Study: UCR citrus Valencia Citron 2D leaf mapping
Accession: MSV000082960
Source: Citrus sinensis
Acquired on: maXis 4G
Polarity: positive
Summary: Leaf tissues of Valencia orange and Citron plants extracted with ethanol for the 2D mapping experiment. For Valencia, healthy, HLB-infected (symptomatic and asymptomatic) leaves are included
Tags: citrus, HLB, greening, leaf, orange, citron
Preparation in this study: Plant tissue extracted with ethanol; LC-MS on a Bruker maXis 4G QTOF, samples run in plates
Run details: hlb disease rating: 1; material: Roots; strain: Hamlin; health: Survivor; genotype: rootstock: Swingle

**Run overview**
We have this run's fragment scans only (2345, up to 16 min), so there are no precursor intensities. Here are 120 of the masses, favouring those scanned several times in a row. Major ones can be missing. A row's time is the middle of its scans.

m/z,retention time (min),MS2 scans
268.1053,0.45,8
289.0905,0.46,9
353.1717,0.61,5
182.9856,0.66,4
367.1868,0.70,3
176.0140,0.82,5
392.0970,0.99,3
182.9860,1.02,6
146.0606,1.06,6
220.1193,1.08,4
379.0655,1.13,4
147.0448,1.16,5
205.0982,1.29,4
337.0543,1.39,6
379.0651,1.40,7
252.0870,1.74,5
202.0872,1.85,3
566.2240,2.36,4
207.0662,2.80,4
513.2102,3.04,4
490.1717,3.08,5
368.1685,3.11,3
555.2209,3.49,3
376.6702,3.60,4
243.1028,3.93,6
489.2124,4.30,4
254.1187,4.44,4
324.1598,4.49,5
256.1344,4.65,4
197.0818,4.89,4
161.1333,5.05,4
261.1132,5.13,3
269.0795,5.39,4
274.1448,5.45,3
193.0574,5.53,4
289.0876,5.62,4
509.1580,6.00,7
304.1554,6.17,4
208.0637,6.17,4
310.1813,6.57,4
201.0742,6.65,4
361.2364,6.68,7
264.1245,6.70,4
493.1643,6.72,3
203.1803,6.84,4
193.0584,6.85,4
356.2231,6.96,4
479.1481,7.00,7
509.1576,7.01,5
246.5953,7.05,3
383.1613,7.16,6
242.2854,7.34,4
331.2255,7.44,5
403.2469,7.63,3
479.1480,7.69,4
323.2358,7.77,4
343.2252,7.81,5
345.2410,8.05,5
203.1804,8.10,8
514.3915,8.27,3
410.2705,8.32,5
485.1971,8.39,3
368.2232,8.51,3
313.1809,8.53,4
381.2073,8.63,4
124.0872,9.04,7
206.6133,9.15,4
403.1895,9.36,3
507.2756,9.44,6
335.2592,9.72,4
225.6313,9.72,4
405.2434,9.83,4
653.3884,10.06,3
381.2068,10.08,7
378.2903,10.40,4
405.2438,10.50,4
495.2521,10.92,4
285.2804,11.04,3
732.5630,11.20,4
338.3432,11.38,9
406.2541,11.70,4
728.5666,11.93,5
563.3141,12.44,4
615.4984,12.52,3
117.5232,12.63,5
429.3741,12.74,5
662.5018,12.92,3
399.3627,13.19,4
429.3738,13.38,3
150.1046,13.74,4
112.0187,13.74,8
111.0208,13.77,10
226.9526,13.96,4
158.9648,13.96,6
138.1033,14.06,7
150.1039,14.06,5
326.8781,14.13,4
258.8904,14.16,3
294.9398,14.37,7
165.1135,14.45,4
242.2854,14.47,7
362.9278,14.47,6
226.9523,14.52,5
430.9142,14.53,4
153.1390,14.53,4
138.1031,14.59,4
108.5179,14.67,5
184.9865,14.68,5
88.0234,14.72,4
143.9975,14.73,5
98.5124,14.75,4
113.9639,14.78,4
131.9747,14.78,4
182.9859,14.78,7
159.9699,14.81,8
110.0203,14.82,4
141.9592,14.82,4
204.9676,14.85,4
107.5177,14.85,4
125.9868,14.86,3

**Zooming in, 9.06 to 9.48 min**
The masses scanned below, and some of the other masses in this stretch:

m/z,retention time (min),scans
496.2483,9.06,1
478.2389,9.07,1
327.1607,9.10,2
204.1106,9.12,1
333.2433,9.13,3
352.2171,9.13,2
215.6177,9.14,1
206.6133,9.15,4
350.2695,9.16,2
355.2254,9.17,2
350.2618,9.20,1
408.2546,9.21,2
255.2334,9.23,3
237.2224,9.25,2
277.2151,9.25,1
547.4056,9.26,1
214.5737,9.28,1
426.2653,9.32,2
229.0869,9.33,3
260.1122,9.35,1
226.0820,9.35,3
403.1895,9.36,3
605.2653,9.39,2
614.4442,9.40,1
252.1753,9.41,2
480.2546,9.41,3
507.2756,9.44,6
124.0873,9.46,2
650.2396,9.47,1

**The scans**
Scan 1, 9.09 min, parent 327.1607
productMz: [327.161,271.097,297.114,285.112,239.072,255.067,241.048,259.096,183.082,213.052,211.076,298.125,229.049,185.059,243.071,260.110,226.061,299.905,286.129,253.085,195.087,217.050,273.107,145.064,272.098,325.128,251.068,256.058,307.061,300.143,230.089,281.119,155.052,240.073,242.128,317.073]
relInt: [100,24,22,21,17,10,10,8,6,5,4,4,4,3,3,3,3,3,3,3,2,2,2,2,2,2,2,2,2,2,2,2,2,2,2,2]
Likely formula C20H22O4 ([M+H]+, ion C20H23O4+). Confidence 0.94.
Assigned peaks: m/z 183.082 C13H11O+; m/z 185.059 C12H9O2+; m/z 211.076 C14H11O2+; m/z 217.050 C12H9O4+; m/z 229.049 C13H9O4+ loss of C7H14; m/z 239.072 C15H11O3+ loss of C5H12O; m/z 241.048 C14H9O4+ loss of C6H14; m/z 253.085 C16H13O3+ loss of C4H10O; m/z 255.067 C15H11O4+ loss of C5H12; m/z 259.096 C15H15O4+ loss of C5H8; m/z 271.097 C16H15O4+ loss of C4H8; m/z 281.119 C18H17O3+ loss of C2H6O; m/z 285.112 C17H17O4+ loss of C3H6; m/z 297.114 C18H17O4+ loss of C2H6; m/z 327.161 precursor
Possible structures for C20H22O4 [M+H]+ (probability): 0.15 Dentatin, C=CC(C)(C)c1c2c(c(OC)c3ccc(=O)oc13)C=CC(C)(C)O2; 0.15 C=CC(C)(C)c1c(OC)c2c(c3ccc(=O)oc13)OC(C)(C)C=C2; 0.70 not listed

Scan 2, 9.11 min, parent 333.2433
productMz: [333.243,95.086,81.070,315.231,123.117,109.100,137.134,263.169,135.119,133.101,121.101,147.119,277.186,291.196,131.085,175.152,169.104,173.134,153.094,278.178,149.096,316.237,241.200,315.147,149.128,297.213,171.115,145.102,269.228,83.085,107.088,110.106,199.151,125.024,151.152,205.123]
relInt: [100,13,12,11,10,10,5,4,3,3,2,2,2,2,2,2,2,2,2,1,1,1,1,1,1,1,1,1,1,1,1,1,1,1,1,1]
Ion formula C21H33O3+; adduct and structure open. Confidence 1.00.
Assigned peaks: m/z 81.070 C6H9+; m/z 83.085 C6H11+; m/z 95.086 C7H11+; m/z 121.101 C9H13+; m/z 123.117 C9H15+; m/z 125.024 C6H5O3+; m/z 131.085 C10H11+; m/z 133.101 C10H13+; m/z 137.134 C10H17+; m/z 145.102 C11H13+; m/z 149.096 C10H13O+; m/z 173.134 C13H17+; m/z 205.123 C13H17O2+; m/z 269.228 C20H29+ loss of CH2O2 + H2O; m/z 291.196 C18H27O3+ loss of C3H6; m/z 315.231 C21H31O2+ loss of H2O; m/z 333.243 precursor

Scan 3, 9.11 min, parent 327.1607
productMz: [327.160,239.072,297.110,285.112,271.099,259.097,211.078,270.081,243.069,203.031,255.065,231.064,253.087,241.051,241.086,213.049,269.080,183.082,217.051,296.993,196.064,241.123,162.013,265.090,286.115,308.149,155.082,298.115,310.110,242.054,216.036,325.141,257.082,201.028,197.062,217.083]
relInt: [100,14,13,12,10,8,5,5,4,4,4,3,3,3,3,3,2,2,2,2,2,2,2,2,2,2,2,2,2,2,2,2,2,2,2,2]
Likely formula C20H22O4 ([M+H]+, ion C20H23O4+). Confidence 0.94.
Assigned peaks: m/z 183.082 C13H11O+; m/z 197.062 C13H9O2+; m/z 211.078 C14H11O2+; m/z 217.051 C12H9O4+; m/z 231.064 C13H11O4+ loss of C7H12; m/z 239.072 C15H11O3+ loss of C5H12O; m/z 241.051 C14H9O4+ loss of C6H14; m/z 241.086 C15H13O3+ loss of C5H10O; m/z 241.123 C16H17O2+ loss of C4H6O2; m/z 253.087 C16H13O3+ loss of C4H10O; m/z 255.065 C15H11O4+ loss of C5H12; m/z 257.082 C15H13O4+ loss of C5H10; m/z 259.097 C15H15O4+ loss of C5H8; m/z 269.080 C16H13O4+ loss of C4H10; m/z 271.099 C16H15O4+ loss of C4H8; m/z 285.112 C17H17O4+ loss of C3H6; m/z 327.160 precursor
Possible structures for C20H22O4 [M+H]+ (probability): 0.15 Dentatin, C=CC(C)(C)c1c2c(c(OC)c3ccc(=O)oc13)C=CC(C)(C)O2; 0.15 C=CC(C)(C)c1c(OC)c2c(c3ccc(=O)oc13)OC(C)(C)C=C2; 0.70 not listed

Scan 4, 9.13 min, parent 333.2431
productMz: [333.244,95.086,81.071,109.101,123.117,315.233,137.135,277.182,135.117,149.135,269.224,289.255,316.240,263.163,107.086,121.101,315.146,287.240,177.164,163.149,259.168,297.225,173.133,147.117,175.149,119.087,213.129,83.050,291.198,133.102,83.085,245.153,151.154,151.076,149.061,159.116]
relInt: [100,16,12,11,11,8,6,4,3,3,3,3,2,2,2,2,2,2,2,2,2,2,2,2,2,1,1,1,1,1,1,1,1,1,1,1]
Ion formula C21H33O3+; adduct and structure open. Confidence 1.00.
Assigned peaks: m/z 81.071 C6H9+; m/z 83.050 C5H7O+; m/z 83.085 C6H11+; m/z 95.086 C7H11+; m/z 107.086 C8H11+; m/z 109.101 C8H13+; m/z 119.087 C9H11+; m/z 121.101 C9H13+; m/z 123.117 C9H15+; m/z 133.102 C10H13+; m/z 135.117 C10H15+; m/z 147.117 C11H15+; m/z 149.061 C9H9O2+; m/z 149.135 C11H17+; m/z 151.076 C9H11O2+; m/z 163.149 C12H19+; m/z 173.133 C13H17+; m/z 175.149 C13H19+; m/z 177.164 C13H21+; m/z 245.153 C16H21O2+ loss of C5H12O; m/z 263.163 C16H23O3+ loss of C5H10; m/z 277.182 C17H25O3+ loss of C4H8; m/z 287.240 C20H31O+ loss of CH2O2; m/z 289.255 C20H33O+ loss of CO2; m/z 291.198 C18H27O3+ loss of C3H6; m/z 297.225 C21H29O+ loss of 2 H2O; m/z 315.233 C21H31O2+ loss of H2O; m/z 333.244 precursor

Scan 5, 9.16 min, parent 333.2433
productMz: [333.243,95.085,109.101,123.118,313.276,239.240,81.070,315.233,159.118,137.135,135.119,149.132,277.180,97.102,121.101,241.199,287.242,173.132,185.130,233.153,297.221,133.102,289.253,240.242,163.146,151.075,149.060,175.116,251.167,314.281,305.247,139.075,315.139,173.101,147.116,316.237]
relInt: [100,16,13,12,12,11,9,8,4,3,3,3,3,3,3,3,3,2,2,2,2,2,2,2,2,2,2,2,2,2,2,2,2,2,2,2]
Ion formula C21H33O3+; adduct and structure open. Confidence 0.99.
Assigned peaks: m/z 81.070 C6H9+; m/z 95.085 C7H11+; m/z 97.102 C7H13+; m/z 109.101 C8H13+; m/z 121.101 C9H13+; m/z 123.118 C9H15+; m/z 133.102 C10H13+; m/z 135.119 C10H15+; m/z 139.075 C8H11O2+; m/z 147.116 C11H15+; m/z 149.060 C9H9O2+; m/z 149.132 C11H17+; m/z 151.075 C9H11O2+; m/z 159.118 C12H15+; m/z 173.132 C13H17+; m/z 233.153 C15H21O2+; m/z 251.167 C15H23O3+ loss of C6H10; m/z 277.180 C17H25O3+ loss of C4H8; m/z 289.253 C20H33O+ loss of CO2; m/z 297.221 C21H29O+ loss of 2 H2O; m/z 305.247 C20H33O2+ loss of CO; m/z 315.233 C21H31O2+ loss of H2O; m/z 333.243 precursor

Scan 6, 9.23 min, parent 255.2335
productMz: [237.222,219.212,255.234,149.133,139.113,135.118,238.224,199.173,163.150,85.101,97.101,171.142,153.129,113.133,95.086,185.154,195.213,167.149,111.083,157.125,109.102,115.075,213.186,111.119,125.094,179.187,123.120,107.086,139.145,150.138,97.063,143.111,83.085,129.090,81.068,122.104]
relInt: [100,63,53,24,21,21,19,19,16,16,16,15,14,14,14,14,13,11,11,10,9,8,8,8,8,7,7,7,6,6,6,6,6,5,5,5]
Ion formula C16H31O2+; adduct and structure open. Confidence 0.99.
Assigned peaks: m/z 83.085 C6H11+; m/z 85.101 C6H13+; m/z 95.086 C7H11+; m/z 97.101 C7H13+; m/z 107.086 C8H11+; m/z 109.102 C8H13+; m/z 111.119 C8H15+; m/z 113.133 C8H17+; m/z 115.075 C6H11O2+; m/z 135.118 C10H15+; m/z 139.113 C9H15O+; m/z 153.129 C10H17O+; m/z 185.154 C11H21O2+ loss of C5H10; m/z 195.213 C14H27+ loss of C2H4O2; m/z 213.186 C13H25O2+ loss of C3H6; m/z 219.212 C16H27+ loss of 2 H2O; m/z 237.222 C16H29O+ loss of H2O; m/z 255.234 precursor

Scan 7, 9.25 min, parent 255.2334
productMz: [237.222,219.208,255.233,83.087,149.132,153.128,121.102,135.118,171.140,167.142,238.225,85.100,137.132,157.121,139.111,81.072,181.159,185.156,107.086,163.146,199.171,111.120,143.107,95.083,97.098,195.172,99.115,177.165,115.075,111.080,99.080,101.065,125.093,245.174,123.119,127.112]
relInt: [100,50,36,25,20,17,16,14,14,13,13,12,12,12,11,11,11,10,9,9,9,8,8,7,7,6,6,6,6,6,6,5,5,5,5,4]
Ion formula C16H31O2+; adduct and structure open. Confidence 0.98.
Assigned peaks: m/z 83.087 C6H11+; m/z 99.080 C6H11O+; m/z 107.086 C8H11+; m/z 111.080 C7H11O+; m/z 115.075 C6H11O2+; m/z 121.102 C9H13+; m/z 127.112 C8H15O+; m/z 135.118 C10H15+; m/z 137.132 C10H17+; m/z 139.111 C9H15O+; m/z 143.107 C8H15O2+; m/z 153.128 C10H17O+; m/z 171.140 C10H19O2+ loss of C6H12; m/z 177.165 C13H21+; m/z 181.159 C12H21O+ loss of C4H10O; m/z 185.156 C11H21O2+ loss of C5H10; m/z 199.171 C12H23O2+ loss of C4H8; m/z 237.222 C16H29O+ loss of H2O; m/z 255.233 precursor

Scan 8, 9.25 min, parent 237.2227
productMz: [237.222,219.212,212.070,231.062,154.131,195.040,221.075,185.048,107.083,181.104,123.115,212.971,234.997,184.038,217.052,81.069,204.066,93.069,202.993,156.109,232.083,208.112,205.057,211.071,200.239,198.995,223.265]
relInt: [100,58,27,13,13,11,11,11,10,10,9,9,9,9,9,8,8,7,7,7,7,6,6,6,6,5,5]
Tentative composition C16H29O+. This scan alone may not settle the call.

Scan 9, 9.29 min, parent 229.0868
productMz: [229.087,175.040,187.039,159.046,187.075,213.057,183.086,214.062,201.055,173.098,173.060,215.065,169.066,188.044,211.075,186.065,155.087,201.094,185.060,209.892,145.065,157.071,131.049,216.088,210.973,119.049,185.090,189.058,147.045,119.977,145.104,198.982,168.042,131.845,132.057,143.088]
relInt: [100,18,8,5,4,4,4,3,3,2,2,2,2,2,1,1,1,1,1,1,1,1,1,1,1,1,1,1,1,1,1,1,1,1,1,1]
Ion formula C14H13O3+; adduct and structure open. Confidence 1.00.
Assigned peaks: m/z 119.049 C8H7O+; m/z 131.049 C9H7O+ loss of C5H6O2; m/z 145.065 C10H9O+ loss of C4H4O2; m/z 147.045 C9H7O2+ loss of C5H6O; m/z 155.087 C12H11+ loss of C2H2O3; m/z 169.066 C12H9O+ loss of C2H4O2; m/z 173.060 C11H9O2+ loss of C3H4O; m/z 173.098 C12H13O+ loss of C2O2; m/z 175.040 C10H7O3+ loss of C4H6; m/z 185.060 C12H9O2+ loss of C2H4O; m/z 187.039 C11H7O3+ loss of C3H6; m/z 187.075 C12H11O2+ loss of C2H2O; m/z 201.055 C12H9O3+ loss of C2H4; m/z 211.075 C14H11O2+ loss of H2O; m/z 213.057 C13H9O3+ loss of CH4; m/z 229.087 precursor

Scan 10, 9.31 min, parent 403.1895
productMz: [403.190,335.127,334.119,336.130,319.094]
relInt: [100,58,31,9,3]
Likely formula C24H28O4 ([M+Na]+, ion C24H28NaO4+). Confidence 0.98.
Assigned peaks: m/z 319.094 C18H16NaO4+ loss of C6H12; m/z 335.127 C19H20NaO4+ loss of C5H8; m/z 403.190 precursor
Possible structures for C24H28O4 [M+Na]+ (probability): 0.26 Ponfolin, C=CC(C)(C)Oc1c2c(c(C(C)(C)C=C)c3oc(=O)ccc13)OC(C)(C)C=C2; 0.04 Clausarin, C=CC(C)(C)c1cc2c(O)c3c(c(C(C)(C)C=C)c2oc1=O)OC(C)(C)C=C3; 0.70 not listed

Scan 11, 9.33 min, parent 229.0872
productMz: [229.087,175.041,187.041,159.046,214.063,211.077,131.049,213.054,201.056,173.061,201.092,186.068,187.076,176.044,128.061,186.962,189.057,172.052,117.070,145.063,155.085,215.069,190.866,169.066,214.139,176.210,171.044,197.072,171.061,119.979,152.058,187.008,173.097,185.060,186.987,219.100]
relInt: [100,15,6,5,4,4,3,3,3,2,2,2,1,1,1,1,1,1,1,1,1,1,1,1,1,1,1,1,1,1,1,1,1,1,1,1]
Likely formula C14H12O3 ([M+H]+, ion C14H13O3+). Confidence 0.95.
Assigned peaks: m/z 117.070 C9H9+; m/z 131.049 C9H7O+ loss of C5H6O2; m/z 155.085 C12H11+ loss of C2H2O3; m/z 159.046 C10H7O2+ loss of C4H6O; m/z 169.066 C12H9O+ loss of C2H4O2; m/z 171.044 C11H7O2+ loss of C3H6O; m/z 173.061 C11H9O2+ loss of C3H4O; m/z 175.041 C10H7O3+ loss of C4H6; m/z 187.041 C11H7O3+ loss of C3H6; m/z 187.076 C12H11O2+ loss of C2H2O; m/z 189.057 C11H9O3+ loss of C3H4; m/z 201.056 C12H9O3+ loss of C2H4; m/z 201.092 C13H13O2+ loss of CO; m/z 211.077 C14H11O2+ loss of H2O; m/z 213.054 C13H9O3+ loss of CH4; m/z 229.087 precursor
Possible structures for C14H12O3 [M+H]+ (probability): 0.19 Seselin, CC1(C)C=Cc2c(ccc3ccc(=O)oc23)O1; 0.11 Xanthyletin, CC1(C)C=Cc2cc3ccc(=O)oc3cc2O1; 0.70 not listed

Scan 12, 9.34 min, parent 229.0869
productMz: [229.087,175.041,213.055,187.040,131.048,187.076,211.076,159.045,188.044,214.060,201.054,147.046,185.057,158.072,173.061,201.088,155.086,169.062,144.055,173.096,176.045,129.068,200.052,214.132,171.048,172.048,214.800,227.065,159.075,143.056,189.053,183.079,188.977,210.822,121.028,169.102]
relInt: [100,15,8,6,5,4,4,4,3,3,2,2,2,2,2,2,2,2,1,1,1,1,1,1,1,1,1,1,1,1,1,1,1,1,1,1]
Likely formula C14H12O3 ([M+H]+, ion C14H13O3+). Confidence 0.96.
Assigned peaks: m/z 131.048 C9H7O+ loss of C5H6O2; m/z 155.086 C12H11+ loss of C2H2O3; m/z 159.045 C10H7O2+ loss of C4H6O; m/z 173.061 C11H9O2+ loss of C3H4O; m/z 173.096 C12H13O+ loss of C2O2; m/z 175.041 C10H7O3+ loss of C4H6; m/z 187.040 C11H7O3+ loss of C3H6; m/z 187.076 C12H11O2+ loss of C2H2O; m/z 201.054 C12H9O3+ loss of C2H4; m/z 211.076 C14H11O2+ loss of H2O; m/z 213.055 C13H9O3+ loss of CH4; m/z 229.087 precursor
Possible structures for C14H12O3 [M+H]+ (probability): 0.19 Seselin, CC1(C)C=Cc2c(ccc3ccc(=O)oc23)O1; 0.11 Xanthyletin, CC1(C)C=Cc2cc3ccc(=O)oc3cc2O1; 0.70 not listed

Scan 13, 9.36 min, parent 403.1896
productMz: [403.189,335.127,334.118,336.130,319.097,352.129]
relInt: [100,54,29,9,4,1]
Likely formula C24H28O4 ([M+Na]+, ion C24H28NaO4+). Confidence 0.98.
Assigned peaks: m/z 319.097 C18H16NaO4+ loss of C6H12; m/z 335.127 C19H20NaO4+ loss of C5H8; m/z 403.189 precursor
Possible structures for C24H28O4 [M+Na]+ (probability): 0.26 Ponfolin, C=CC(C)(C)Oc1c2c(c(C(C)(C)C=C)c3oc(=O)ccc13)OC(C)(C)C=C2; 0.04 Clausarin, C=CC(C)(C)c1cc2c(O)c3c(c(C(C)(C)C=C)c2oc1=O)OC(C)(C)C=C3; 0.70 not listed

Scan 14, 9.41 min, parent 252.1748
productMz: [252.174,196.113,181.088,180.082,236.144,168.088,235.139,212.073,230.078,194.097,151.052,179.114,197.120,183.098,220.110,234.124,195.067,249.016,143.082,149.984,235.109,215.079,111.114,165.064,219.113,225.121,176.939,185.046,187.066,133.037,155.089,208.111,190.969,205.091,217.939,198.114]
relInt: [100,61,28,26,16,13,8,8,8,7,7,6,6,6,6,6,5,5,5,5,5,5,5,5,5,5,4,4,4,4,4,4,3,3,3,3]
Tentative composition C18H22N+. Confidence 0.82.
Assigned peaks: m/z 180.082 C13H10N+ loss of C5H12; m/z 194.097 C14H12N+ loss of C4H10; m/z 196.113 C14H14N+ loss of C4H8; m/z 208.111 C15H14N+ loss of C3H8; m/z 236.144 C17H18N+ loss of CH4; m/z 252.174 precursor

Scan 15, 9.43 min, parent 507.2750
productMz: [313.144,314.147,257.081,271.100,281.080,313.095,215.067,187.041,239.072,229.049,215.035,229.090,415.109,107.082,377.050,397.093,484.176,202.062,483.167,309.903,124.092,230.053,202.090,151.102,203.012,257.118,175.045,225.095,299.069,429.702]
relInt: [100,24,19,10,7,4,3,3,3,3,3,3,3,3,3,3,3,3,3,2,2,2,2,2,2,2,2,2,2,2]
Tentative composition C31H39O6+. This scan alone may not settle the call. Confidence 0.68.
Assigned peaks: m/z 257.081 C15H13O4+; m/z 271.100 C16H15O4+; m/z 281.080 C17H13O4+; m/z 313.144 C19H21O4+

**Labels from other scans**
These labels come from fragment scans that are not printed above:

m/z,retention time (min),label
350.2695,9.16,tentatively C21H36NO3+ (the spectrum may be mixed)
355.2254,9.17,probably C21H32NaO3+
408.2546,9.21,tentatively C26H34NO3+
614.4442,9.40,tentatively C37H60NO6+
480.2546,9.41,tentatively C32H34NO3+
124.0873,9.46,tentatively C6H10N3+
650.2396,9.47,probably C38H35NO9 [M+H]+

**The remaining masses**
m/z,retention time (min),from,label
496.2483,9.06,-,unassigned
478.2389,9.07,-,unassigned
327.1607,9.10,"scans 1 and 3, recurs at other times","probably C20H22O4 [M+H]+ (perhaps background, or a peak's tail)"
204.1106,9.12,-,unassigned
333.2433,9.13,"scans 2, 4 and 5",C21H33O3+
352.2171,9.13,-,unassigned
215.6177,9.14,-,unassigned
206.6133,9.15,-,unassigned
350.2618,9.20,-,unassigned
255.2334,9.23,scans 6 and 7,C16H31O2+
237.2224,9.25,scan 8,tentatively C16H29O+
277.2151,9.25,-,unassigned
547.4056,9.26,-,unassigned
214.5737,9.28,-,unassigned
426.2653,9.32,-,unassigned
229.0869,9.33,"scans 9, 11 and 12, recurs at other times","probably C14H12O3 [M+H]+ (perhaps background, or a peak's tail)"
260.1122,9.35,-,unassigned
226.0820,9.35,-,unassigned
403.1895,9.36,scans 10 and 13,probably C24H28O4 [M+Na]+
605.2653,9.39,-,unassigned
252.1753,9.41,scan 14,tentatively C18H22N+
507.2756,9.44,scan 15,tentatively C31H39O6+